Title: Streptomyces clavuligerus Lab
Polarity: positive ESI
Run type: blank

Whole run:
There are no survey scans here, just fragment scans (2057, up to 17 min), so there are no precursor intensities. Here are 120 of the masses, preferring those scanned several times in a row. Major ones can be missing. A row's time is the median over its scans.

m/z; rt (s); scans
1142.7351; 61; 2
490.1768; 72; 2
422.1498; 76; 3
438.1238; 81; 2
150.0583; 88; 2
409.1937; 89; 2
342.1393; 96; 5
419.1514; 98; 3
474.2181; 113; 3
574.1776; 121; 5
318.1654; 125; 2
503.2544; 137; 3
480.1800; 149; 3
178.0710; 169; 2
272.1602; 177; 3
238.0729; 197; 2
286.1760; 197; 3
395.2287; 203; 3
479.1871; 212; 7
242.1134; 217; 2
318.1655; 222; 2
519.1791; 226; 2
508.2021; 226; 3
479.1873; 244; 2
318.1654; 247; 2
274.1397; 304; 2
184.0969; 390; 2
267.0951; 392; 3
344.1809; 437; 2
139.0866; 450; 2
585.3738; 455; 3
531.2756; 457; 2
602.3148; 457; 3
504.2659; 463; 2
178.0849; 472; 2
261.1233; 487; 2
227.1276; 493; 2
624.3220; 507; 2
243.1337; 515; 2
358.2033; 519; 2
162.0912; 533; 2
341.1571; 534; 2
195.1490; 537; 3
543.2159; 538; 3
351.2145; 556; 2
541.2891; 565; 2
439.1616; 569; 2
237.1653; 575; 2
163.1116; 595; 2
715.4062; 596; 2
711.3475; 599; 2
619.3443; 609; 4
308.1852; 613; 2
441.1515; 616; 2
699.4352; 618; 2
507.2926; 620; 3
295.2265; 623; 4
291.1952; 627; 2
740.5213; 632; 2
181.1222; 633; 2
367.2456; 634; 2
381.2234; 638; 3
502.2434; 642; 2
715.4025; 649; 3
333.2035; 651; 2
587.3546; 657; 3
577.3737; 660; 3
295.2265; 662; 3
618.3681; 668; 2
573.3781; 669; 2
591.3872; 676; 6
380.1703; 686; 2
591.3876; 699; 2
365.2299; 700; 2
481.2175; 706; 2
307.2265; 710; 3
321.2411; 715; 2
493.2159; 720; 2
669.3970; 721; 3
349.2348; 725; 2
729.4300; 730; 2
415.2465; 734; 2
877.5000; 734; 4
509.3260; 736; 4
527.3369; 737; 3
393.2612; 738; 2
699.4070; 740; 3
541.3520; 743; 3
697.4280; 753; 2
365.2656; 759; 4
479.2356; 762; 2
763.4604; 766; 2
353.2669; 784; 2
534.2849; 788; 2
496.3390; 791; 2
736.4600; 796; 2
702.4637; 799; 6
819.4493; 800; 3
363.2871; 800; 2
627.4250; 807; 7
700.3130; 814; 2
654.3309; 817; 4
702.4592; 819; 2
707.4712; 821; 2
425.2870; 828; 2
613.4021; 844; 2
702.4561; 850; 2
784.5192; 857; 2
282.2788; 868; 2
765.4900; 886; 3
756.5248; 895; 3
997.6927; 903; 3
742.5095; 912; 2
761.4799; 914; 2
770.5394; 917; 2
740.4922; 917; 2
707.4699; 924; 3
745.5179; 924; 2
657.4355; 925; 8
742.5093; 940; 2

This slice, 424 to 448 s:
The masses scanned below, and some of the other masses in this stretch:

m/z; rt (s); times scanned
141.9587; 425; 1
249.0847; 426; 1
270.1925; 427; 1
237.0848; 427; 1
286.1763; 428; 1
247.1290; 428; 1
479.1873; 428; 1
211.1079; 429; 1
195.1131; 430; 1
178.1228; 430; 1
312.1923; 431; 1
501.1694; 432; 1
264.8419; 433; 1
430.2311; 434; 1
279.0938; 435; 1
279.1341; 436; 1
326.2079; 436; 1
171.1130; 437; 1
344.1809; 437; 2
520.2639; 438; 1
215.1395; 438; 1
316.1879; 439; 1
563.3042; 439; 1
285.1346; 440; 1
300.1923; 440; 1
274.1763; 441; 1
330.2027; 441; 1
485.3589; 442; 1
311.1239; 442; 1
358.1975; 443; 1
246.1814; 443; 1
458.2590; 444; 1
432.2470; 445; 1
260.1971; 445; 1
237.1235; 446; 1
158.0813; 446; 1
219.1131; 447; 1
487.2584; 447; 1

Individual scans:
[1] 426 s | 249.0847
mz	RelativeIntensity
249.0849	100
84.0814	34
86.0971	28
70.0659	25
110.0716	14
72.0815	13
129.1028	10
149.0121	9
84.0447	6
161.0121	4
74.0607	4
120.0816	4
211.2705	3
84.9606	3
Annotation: [M+Na]+ of C10H14N2O4; a weak lead is Cyclo(Pro-Glu), O=C(O)CCC1NC(=O)C2CCCN2C1=O or something close to it. Likely class: Carboxylic acids and derivatives. This ion alone may not settle the call.
Peak formulas, by exact mass:
  70.0659 C4H8N+ loss of C6H6NNaO4
  72.0815 C4H10N+ loss of C6H4NNaO4
  74.0607 C3H8NO+ loss of C7H6NNaO3
  84.0447 C4H6NO+ loss of C6H8NNaO3
  84.0814 C5H10N+ loss of C5H4NNaO4
  86.0971 C5H12N+ loss of C5H2NNaO4
  120.0816 C8H10N+ loss of C2H4NNaO4
  129.1028 C6H13N2O+ loss of C4HNaO3
  249.0849 C10H14N2NaO4+ precursor

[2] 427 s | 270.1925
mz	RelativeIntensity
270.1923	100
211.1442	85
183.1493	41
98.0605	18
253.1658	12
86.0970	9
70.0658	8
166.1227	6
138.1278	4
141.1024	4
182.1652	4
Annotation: Likely formula C12H23N5O2 ([M+H]+, ion C12H24N5O2+).
Structure candidates for C12H23N5O2 [M+H]+, most likely first:
  cyclo(L-Leu-Arg), CC(C)CC1NC(=O)C(CCCNC(=N)N)NC1=O 0.44
  CCC(C)C1NC(=O)C(CCCNC(=N)N)NC1=O (in silico) 0.07
  none of these 0.49
Peak formulas, by exact mass:
  70.0658 C4H8N+
  86.0970 C5H12N+ loss of C7H12N4O2
  98.0605 C5H8NO+ loss of C7H16N4O
  138.1278 C9H16N+ loss of C3H8N4O2
  141.1024 C7H13N2O+ loss of C5H11N3O
  166.1227 C10H16NO+ loss of C2H8N4O
  182.1652 C10H20N3+ loss of C2H4N2O2
  183.1493 C10H19N2O+ loss of C2H5N3O
  211.1442 C11H19N2O2+ loss of CH5N3
  253.1658 C12H21N4O2+ loss of NH3
  270.1923 C12H24N5O2+ precursor

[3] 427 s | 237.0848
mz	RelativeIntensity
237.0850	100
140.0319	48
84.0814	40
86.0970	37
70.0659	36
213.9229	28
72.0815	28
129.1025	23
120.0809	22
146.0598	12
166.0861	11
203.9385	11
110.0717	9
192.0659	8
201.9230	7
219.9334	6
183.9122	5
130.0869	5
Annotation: Likely formula C9H14N2O4 ([M+Na]+, ion C9H14N2NaO4+).
Peak formulas, by exact mass:
  70.0659 C4H8N+ loss of C5H6NNaO4
  72.0815 C4H10N+ loss of C5H4NNaO4
  84.0814 C5H10N+ loss of C4H4NNaO4
  86.0970 C5H12N+ loss of C4H2NNaO4
  120.0809 C8H10N+ loss of CH4NNaO4
  129.1025 C6H13N2O+ loss of C3HNaO3
  130.0869 C6H12NO2+ loss of C3H2NNaO2
  140.0319 C4H7NNaO3+ loss of C5H7NO
  146.0598 C9H8NO+
  166.0861 C9H12NO2+ loss of H2NNaO2
  237.0850 C9H14N2NaO4+ precursor

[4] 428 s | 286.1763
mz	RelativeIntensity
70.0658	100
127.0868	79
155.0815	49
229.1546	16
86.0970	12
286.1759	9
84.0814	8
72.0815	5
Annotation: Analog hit: diprotin A | CCC(C)C(N)C(=O)N1CCCC1C(=O)NC(C(=O)O)C(C)CC | [M+H]+ | delta -56.0626 | -C4H8. That gives C13H23N3O4 ([M+H]+). The scaffold is a hypothesis.
Peak formulas, by exact mass:
  70.0658 C4H8N+
  72.0815 C4H10N+
  84.0814 C5H10N+
  86.0970 C5H12N+
  127.0868 C6H11N2O+ loss of C7H13NO3
  155.0815 C7H11N2O2+ loss of C6H13NO2
  229.1546 C11H21N2O3+ loss of C2H3NO
  286.1759 C13H24N3O4+ precursor

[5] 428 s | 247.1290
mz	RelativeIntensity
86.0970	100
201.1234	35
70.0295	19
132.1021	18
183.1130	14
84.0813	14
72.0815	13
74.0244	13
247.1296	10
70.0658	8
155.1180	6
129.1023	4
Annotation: Likely formula C10H18N2O5 ([M+H]+, ion C10H19N2O5+).
Structure candidates for C10H18N2O5 [M+H]+, most likely first:
  beta-Aspartylleucine, CC(C)CC(NC(=O)CC(N)C(=O)O)C(=O)O 0.33
  Asp-Ile, CCC(C)C(NC(=O)C(N)CC(=O)O)C(=O)O 0.03
  none of these 0.64
Peak formulas, by exact mass:
  70.0295 C3H4NO+ loss of C7H15NO4
  70.0658 C4H8N+ loss of C6H11NO5
  72.0815 C4H10N+ loss of C6H9NO5
  74.0244 C2H4NO2+ loss of C8H15NO3
  84.0813 C5H10N+ loss of C5H9NO5
  86.0970 C5H12N+ loss of C5H7NO5
  129.1023 C6H13N2O+ loss of C4H6O4
  132.1021 C6H14NO2+ loss of C4H5NO3
  155.1180 C8H15N2O+ loss of C2H4O4
  183.1130 C9H15N2O2+ loss of CH2O2 + H2O
  201.1234 C9H17N2O3+ loss of CH2O2
  247.1296 C10H19N2O5+ precursor

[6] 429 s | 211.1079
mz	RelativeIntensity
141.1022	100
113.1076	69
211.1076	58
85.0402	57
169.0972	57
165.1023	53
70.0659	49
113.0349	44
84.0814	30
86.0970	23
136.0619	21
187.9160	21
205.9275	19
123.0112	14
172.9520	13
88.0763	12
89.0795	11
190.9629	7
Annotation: The ion is C10H15N2O3+.
Peak formulas, by exact mass:
  70.0659 C4H8N+ loss of C6H7NO3
  84.0814 C5H10N+ loss of C5H5NO3
  85.0402 C3H5N2O+ loss of C7H10O2
  86.0970 C5H12N+ loss of C5H3NO3
  88.0763 C4H10NO+ loss of C6H5NO2
  113.0349 C4H5N2O2+ loss of C6H10O
  113.1076 C6H13N2+ loss of C4H2O3
  141.1022 C7H13N2O+ loss of C3H2O2
  165.1023 C9H13N2O+ loss of CH2O2
  169.0972 C8H13N2O2+ loss of C2H2O
  211.1076 C10H15N2O3+ precursor

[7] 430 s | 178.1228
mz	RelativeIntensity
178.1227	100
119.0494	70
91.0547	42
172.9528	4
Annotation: The ion is C11H16NO+.
Structure candidates for C11H16NO [M]+, most likely first:
  [(E)-2-(4-hydroxyphenyl)ethenyl]-trimethylazanium, C[N+](C)(C)C=Cc1ccc(O)cc1 0.12
  trimethyl(phenacyl)azanium, C[N+](C)(C)CC(=O)c1ccccc1 0.10
  trimethyl-(4-methylbenzoyl)azanium, Cc1ccc(C(=O)[N+](C)(C)C)cc1 0.06
  (2-formylphenyl)methyl-trimethylazanium, C[N+](C)(C)Cc1ccccc1C=O 0.05
  none of these 0.67
Peak formulas, by exact mass:
  91.0547 C7H7+ loss of C4H9NO
  119.0494 C8H7O+ loss of C3H9N
  178.1227 C11H16NO+ precursor

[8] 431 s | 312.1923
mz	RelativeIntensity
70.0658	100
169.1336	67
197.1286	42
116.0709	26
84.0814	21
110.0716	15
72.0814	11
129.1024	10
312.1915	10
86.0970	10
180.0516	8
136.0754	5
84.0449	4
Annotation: Likely formula C15H25N3O4 ([M+H]+, ion C15H26N3O4+).
Peak formulas, by exact mass:
  70.0658 C4H8N+
  72.0814 C4H10N+
  84.0449 C4H6NO+
  84.0814 C5H10N+
  86.0970 C5H12N+
  110.0716 C5H8N3+
  116.0709 C5H10NO2+ loss of C10H16N2O2
  129.1024 C6H13N2O+ loss of C9H13NO3
  136.0754 C8H10NO+ loss of C7H16N2O3
  169.1336 C9H17N2O+ loss of C6H9NO3
  197.1286 C10H17N2O2+ loss of C5H9NO2
  312.1915 C15H26N3O4+ precursor

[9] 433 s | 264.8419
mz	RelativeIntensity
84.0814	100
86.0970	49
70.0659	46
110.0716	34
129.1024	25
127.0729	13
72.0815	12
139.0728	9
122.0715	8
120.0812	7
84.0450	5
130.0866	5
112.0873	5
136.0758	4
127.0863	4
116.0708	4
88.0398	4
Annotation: No annotation.

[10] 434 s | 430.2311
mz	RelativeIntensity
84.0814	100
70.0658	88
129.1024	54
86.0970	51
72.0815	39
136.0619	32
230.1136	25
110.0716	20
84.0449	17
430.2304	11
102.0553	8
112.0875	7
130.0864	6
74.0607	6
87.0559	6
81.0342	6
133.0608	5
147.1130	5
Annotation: By mass alone: 147.1130 C6H15N2O2+, 136.0619 C5H6N5+, 130.0864 C6H12NO2+, 129.1024 C6H13N2O+, 112.0875 C5H10N3+, 110.0716 C5H8N3+, 102.0553 C4H8NO2+, 87.0559 C3H7N2O+, 86.0970 C5H12N+, 84.0814 C5H10N+, 84.0449 C4H6NO+, 81.0342 C5H5O+, 74.0607 C3H8NO+, 72.0815 C4H10N+, 70.0658 C4H8N+.

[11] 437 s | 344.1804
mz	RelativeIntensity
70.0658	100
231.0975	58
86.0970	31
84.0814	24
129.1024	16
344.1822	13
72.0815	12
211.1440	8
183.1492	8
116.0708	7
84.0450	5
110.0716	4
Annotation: Likely formula C15H25N3O6 ([M+H]+, ion C15H26N3O6+).
Peak formulas, by exact mass:
  70.0658 C4H8N+
  72.0815 C4H10N+
  84.0450 C4H6NO+
  84.0814 C5H10N+
  86.0970 C5H12N+
  110.0716 C5H8N3+
  116.0708 C5H10NO2+
  129.1024 C6H13N2O+
  183.1492 C10H19N2O+ loss of C5H7NO5
  211.1440 C11H19N2O2+ loss of C4H7NO4
  231.0975 C9H15N2O5+ loss of C6H11NO
  344.1822 C15H26N3O6+ precursor

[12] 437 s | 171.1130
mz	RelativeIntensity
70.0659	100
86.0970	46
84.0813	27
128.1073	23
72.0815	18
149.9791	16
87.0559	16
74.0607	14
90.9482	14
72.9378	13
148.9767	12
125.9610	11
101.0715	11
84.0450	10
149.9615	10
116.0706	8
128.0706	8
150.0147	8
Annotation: The ion is C8H15N2O2+.
Peak formulas, by exact mass:
  70.0659 C4H8N+ loss of C4H7NO2
  72.0815 C4H10N+ loss of C4H5NO2
  74.0607 C3H8NO+ loss of C5H7NO
  84.0450 C4H6NO+ loss of C4H9NO
  84.0813 C5H10N+ loss of C3H5NO2
  86.0970 C5H12N+ loss of C3H3NO2
  87.0559 C3H7N2O+ loss of C5H8O
  101.0715 C4H9N2O+ loss of C4H6O
  116.0706 C5H10NO2+ loss of C3H5N
  128.0706 C6H10NO2+ loss of C2H5N
  128.1073 C7H14NO+ loss of HNCO

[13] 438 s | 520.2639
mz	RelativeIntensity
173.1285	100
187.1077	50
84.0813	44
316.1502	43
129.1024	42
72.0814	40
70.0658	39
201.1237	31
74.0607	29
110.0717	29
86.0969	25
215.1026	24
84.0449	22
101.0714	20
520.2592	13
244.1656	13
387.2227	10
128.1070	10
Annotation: By mass alone: 173.1285 C8H17N2O2+, 129.1024 C6H13N2O+, 128.1070 C7H14NO+, 110.0717 C5H8N3+, 101.0714 C4H9N2O+, 86.0969 C5H12N+, 84.0813 C5H10N+, 84.0449 C4H6NO+, 74.0607 C3H8NO+, 72.0814 C4H10N+, 70.0658 C4H8N+.

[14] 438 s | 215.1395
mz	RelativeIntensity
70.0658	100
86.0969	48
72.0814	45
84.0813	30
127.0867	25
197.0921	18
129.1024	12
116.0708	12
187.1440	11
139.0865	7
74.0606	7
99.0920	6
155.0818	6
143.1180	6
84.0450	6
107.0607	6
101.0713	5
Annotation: Likely formula C10H18N2O3 ([M+H]+, ion C10H19N2O3+).
Structure candidates for C10H18N2O3 [M+H]+, most likely first:
  H-Pro-Val-OH, CC(C)C(NC(=O)C1CCCN1)C(=O)O 0.11
  none of these 0.89
Peak formulas, by exact mass:
  70.0658 C4H8N+ loss of C6H11NO3
  72.0814 C4H10N+ loss of C6H9NO3
  74.0606 C3H8NO+ loss of C7H11NO2
  84.0450 C4H6NO+ loss of C6H13NO2
  84.0813 C5H10N+ loss of C5H9NO3
  86.0969 C5H12N+ loss of C5H7NO3
  99.0920 C5H11N2+ loss of C5H8O3
  101.0713 C4H9N2O+ loss of C6H10O2
  107.0607 C6H7N2+
  116.0708 C5H10NO2+ loss of C5H9NO
  127.0867 C6H11N2O+ loss of C4H8O2
  129.1024 C6H13N2O+ loss of C4H6O2
  139.0865 C7H11N2O+ loss of C3H8O2
  143.1180 C7H15N2O+ loss of C3H4O2
  155.0818 C7H11N2O2+ loss of C3H8O
  187.1440 C9H19N2O2+ loss of CO

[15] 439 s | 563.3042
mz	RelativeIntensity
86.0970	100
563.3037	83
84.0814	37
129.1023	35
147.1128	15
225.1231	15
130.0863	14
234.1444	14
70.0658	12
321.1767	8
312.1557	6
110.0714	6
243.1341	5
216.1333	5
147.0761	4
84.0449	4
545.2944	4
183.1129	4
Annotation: By mass alone: 147.1128 C6H15N2O2+, 130.0863 C6H12NO2+, 129.1023 C6H13N2O+, 110.0714 C5H8N3+, 86.0970 C5H12N+, 84.0814 C5H10N+, 70.0658 C4H8N+.

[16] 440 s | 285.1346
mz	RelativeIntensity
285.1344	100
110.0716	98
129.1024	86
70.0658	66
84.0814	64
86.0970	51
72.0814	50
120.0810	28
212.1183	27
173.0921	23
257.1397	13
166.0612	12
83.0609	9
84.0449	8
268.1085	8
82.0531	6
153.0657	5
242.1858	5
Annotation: Best formula C15H16N4O2 as [M+H]+; not identified further.
Peak formulas, by exact mass:
  70.0658 C4H8N+
  72.0814 C4H10N+
  83.0609 C4H7N2+
  84.0449 C4H6NO+
  84.0814 C5H10N+
  86.0970 C5H12N+ loss of C10H5N3O2
  110.0716 C5H8N3+ loss of C10H9NO2
  120.0810 C8H10N+ loss of C7H7N3O2
  153.0657 C7H9N2O2+ loss of C8H8N2
  166.0612 C7H8N3O2+ loss of C8H9N
  212.1183 C13H14N3+ loss of C2H3NO2
  257.1397 C14H17N4O+ loss of CO
  268.1085 C15H14N3O2+ loss of NH3
  285.1344 C15H17N4O2+ precursor

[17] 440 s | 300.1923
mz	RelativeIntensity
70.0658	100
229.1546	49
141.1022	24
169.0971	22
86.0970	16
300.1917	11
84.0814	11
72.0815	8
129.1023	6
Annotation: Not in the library, but it fragments like diprotin A (CCC(C)C(N)C(=O)N1CCCC1C(=O)NC(C(=O)O)C(C)CC) offset by -42.0470 = -C3H6. Ion C14H26N3O4+, neutral C14H25N3O4.
Peak formulas, by exact mass:
  70.0658 C4H8N+
  72.0815 C4H10N+
  84.0814 C5H10N+
  86.0970 C5H12N+
  129.1023 C6H13N2O+ loss of C8H13NO3
  141.1022 C7H13N2O+ loss of C7H13NO3
  169.0971 C8H13N2O2+ loss of C6H13NO2
  229.1546 C11H21N2O3+ loss of C3H5NO
  300.1917 C14H26N3O4+ precursor

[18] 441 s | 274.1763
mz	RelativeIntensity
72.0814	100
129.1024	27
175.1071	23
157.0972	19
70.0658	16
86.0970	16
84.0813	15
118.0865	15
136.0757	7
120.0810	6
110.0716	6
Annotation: Likely formula C12H23N3O4 ([M+H]+, ion C12H24N3O4+).
Structure candidates for C12H23N3O4 [M+H]+, most likely first:
  Val-Gly-Val, CC(C)C(N)C(=O)NCC(=O)NC(C(=O)O)C(C)C 0.39
  Gly-Val-Val, CC(C)C(NC(=O)C(NC(=O)CN)C(C)C)C(=O)O 0.04
  none of these 0.57
Peak formulas, by exact mass:
  70.0658 C4H8N+
  72.0814 C4H10N+
  84.0813 C5H10N+ loss of C7H14N2O4
  86.0970 C5H12N+ loss of C7H12N2O4
  110.0716 C5H8N3+ loss of C7H16O4
  118.0865 C5H12NO2+ loss of C7H12N2O2
  120.0810 C8H10N+
  129.1024 C6H13N2O+ loss of C6H11NO3
  136.0757 C8H10NO+
  157.0972 C7H13N2O2+ loss of C5H11NO2
  175.1071 C7H15N2O3+ loss of C5H9NO

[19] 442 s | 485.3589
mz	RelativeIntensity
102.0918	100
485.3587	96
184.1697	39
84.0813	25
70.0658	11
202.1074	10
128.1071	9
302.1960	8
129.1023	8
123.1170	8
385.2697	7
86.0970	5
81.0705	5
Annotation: Tentatively CC1(C)CC(OC(=O)CCC(=O)OC2CC(C)(C)N(CCO)C(C)(C)C2)CC(C)(C)N1CCO (C26H48N2O6, [M+H]+).
Structure candidates for C26H48N2O6 [M+H]+, most likely first:
  CC1(C)CC(OC(=O)CCC(=O)OC2CC(C)(C)N(CCO)C(C)(C)C2)CC(C)(C)N1CCO 0.62
  CCON1C(C)(C)CC(OC(=O)CCC(=O)OC2CC(C)(C)N(OCC)C(C)(C)C2)CC1(C)C 0.05
  none of these 0.33
Peak formulas, by exact mass:
  70.0658 C4H8N+
  81.0705 C6H9+
  84.0813 C5H10N+
  86.0970 C5H12N+
  102.0918 C5H12NO+
  123.1170 C9H15+
  128.1071 C7H14NO+
  129.1023 C6H13N2O+
  184.1697 C11H22NO+
  202.1074 C9H16NO4+
  302.1960 C15H28NO5+ loss of C11H21NO
  385.2697 C20H37N2O5+ loss of C6H12O
  485.3587 C26H49N2O6+ precursor

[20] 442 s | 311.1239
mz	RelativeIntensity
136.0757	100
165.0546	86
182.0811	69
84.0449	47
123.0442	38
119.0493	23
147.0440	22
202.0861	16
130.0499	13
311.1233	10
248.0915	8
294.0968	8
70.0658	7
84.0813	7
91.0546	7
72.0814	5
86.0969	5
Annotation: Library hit: Glutamyltyrosine; C14H18N2O6; [M+H]+; NC(CCC(=O)NC(Cc1ccc(O)cc1)C(=O)O)C(=O)O.
Peak formulas, by exact mass:
  84.0449 C4H6NO+
  91.0546 C7H7+ benzyl/tropylium
  119.0493 C8H7O+ loss of C6H12N2O5
  123.0442 C7H7O2+ loss of C7H12N2O4
  130.0499 C5H8NO3+ (piece *C(=O)CCC(N)C(=O)O)
  136.0757 C8H10NO+ tyrosine immonium
  147.0440 C9H7O2+ loss of C5H12N2O4
  165.0546 C9H9O3+ (piece *C(Cc1ccc(O)cc1)C(=O)O)
  182.0811 C9H12NO3+ (piece *NC(Cc1ccc(O)cc1)C(=O)O)
  202.0861 C12H12NO2+ loss of C2H7NO4
  248.0915 C13H14NO4+ loss of CH5NO2
  294.0968 C14H16NO6+ loss of NH3
  311.1233 C14H19N2O6+ precursor

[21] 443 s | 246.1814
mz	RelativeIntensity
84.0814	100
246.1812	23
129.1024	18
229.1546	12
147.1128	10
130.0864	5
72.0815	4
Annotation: Likely formula C11H23N3O3 ([M+H]+, ion C11H24N3O3+).
Peak formulas, by exact mass:
  72.0815 C4H10N+ loss of C7H14N2O3
  84.0814 C5H10N+ loss of C6H14N2O3
  129.1024 C6H13N2O+ loss of C5H11NO2
  130.0864 C6H12NO2+ loss of C5H12N2O
  147.1128 C6H15N2O2+ loss of C5H9NO
  229.1546 C11H21N2O3+ loss of NH3
  246.1812 C11H24N3O3+ precursor

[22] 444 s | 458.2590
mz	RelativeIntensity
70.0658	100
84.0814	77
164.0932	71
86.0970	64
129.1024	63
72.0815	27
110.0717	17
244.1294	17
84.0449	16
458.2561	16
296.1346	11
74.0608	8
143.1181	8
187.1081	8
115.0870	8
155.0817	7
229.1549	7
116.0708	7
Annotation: By mass alone: 164.0932 C7H10N5+, 155.0817 C7H11N2O2+, 143.1181 C7H15N2O+, 129.1024 C6H13N2O+, 116.0708 C5H10NO2+, 115.0870 C5H11N2O+, 110.0717 C5H8N3+, 86.0970 C5H12N+, 84.0814 C5H10N+, 84.0449 C4H6NO+, 72.0815 C4H10N+, 70.0658 C4H8N+.

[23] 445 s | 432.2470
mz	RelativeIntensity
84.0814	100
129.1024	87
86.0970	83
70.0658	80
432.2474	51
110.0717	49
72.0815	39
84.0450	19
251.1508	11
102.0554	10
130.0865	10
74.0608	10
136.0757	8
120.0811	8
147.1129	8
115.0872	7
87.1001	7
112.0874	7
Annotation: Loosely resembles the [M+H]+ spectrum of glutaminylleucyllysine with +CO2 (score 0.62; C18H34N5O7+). By mass alone: 147.1129 C6H15N2O2+, 136.0757 C8H10NO+, 130.0865 C6H12NO2+, 129.1024 C6H13N2O+, 120.0811 C8H10N+, 115.0872 C5H11N2O+, 112.0874 C5H10N3+, 110.0717 C5H8N3+, 102.0554 C4H8NO2+, 86.0970 C5H12N+, 84.0814 C5H10N+, 84.0450 C4H6NO+, 74.0608 C3H8NO+, 72.0815 C4H10N+, 70.0658 C4H8N+.

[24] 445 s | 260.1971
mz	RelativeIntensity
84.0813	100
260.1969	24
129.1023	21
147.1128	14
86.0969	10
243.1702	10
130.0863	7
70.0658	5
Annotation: [M+H]+, C12H25N3O3, CC(C)CC(NC(=O)C(N)CCCCN)C(=O)O, H-Lys-Leu-OH [level 2] Could also be Lysyl-Isoleucine (CCC(C)C(NC(=O)C(N)CCCCN)C(=O)O).
Peak formulas, by exact mass:
  84.0813 C5H10N+ loss of C7H16N2O3
  86.0969 C5H12N+ loss of C7H14N2O3
  129.1023 C6H13N2O+ loss of C6H13NO2
  130.0863 C6H12NO2+ loss of C6H14N2O
  147.1128 C6H15N2O2+ loss of C6H11NO
  243.1702 C12H23N2O3+ loss of NH3
  260.1969 C12H26N3O3+ precursor

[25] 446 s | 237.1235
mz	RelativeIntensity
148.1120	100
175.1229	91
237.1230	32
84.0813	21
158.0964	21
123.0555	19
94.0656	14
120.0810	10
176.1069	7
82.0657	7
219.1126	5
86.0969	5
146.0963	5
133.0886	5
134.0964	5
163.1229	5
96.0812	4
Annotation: The ion is C12H17N2O3+.
Structure candidates for C12H18N2O4 [M+H-H2O]+, most likely first:
  pyrraline, NC(CCCCn1c(C=O)ccc1CO)C(=O)O 0.25
  none of these 0.75
Peak formulas, by exact mass:
  82.0657 C5H8N+ loss of C7H9NO3
  84.0813 C5H10N+ loss of C7H7NO3
  86.0969 C5H12N+ loss of C7H5NO3
  94.0656 C6H8N+ loss of C6H9NO3
  96.0812 C6H10N+ loss of C6H7NO3
  120.0810 C8H10N+ loss of C4H7NO3
  123.0555 C6H7N2O+ loss of C6H10O2
  134.0964 C9H12N+ loss of C3H5NO3
  146.0963 C10H12N+ loss of C2H5NO3
  148.1120 C10H14N+ loss of C2H3NO3
  158.0964 C11H12N+ loss of CH5NO3
  163.1229 C10H15N2+ loss of C2H2O3
  175.1229 C11H15N2+ loss of CH2O3
  176.1069 C11H14NO+ loss of CH3NO2
  219.1126 C12H15N2O2+ loss of H2O
  237.1230 C12H17N2O3+ precursor

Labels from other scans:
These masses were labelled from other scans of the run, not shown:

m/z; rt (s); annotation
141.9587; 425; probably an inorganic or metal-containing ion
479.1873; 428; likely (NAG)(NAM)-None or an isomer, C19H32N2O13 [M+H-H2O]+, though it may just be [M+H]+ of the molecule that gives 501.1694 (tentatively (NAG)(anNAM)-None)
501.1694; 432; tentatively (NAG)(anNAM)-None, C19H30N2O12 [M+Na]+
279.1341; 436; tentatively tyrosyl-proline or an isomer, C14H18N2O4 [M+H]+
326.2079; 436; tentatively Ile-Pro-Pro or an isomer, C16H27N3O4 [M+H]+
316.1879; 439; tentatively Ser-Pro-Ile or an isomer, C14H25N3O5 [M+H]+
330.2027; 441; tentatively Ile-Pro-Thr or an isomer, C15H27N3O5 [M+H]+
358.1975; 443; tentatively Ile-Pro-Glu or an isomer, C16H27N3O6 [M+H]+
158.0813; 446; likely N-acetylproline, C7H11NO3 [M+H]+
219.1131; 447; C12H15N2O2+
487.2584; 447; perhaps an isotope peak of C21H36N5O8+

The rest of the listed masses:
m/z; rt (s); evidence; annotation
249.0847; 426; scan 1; tentatively Cyclo(Pro-Glu) or an isomer, C10H14N2O4 [M+Na]+
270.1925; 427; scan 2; probably C12H23N5O2 [M+H]+
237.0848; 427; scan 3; probably C9H14N2O4 [M+Na]+
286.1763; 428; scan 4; probably C13H23N3O4 [M+H]+
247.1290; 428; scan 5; probably C10H18N2O5 [M+H]+
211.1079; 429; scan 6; C10H15N2O3+
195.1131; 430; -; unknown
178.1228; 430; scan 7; C11H16NO+
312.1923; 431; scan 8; probably C15H25N3O4 [M+H]+
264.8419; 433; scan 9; unknown
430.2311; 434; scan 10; unknown
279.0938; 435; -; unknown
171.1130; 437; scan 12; C8H15N2O2+
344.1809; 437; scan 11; probably C15H25N3O6 [M+H]+
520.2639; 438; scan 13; unknown
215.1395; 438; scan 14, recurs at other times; probably C10H18N2O3 [M+H]+ (perhaps background, or a peak's tail)
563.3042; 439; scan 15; unknown
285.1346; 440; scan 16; probably C15H16N4O2 [M+H]+
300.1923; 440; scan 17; C14H26N3O4+
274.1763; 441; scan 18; probably C12H23N3O4 [M+H]+
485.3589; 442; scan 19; tentatively CC1(C)CC(OC(=O)CCC(=O)OC2CC(C)(C)N(CCO)C(C)(C)C2)CC(C)(C)N1CCO, C26H48N2O6 [M+H]+, usually a lab contaminant
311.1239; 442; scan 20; putatively Glutamyltyrosine, C14H18N2O6 [M+H]+
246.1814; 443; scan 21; probably C11H23N3O3 [M+H]+
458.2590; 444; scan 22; unknown
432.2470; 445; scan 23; unknown
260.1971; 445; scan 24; putatively H-Lys-Leu-OH or an isomer, C12H25N3O3 [M+H]+
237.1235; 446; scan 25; C12H17N2O3+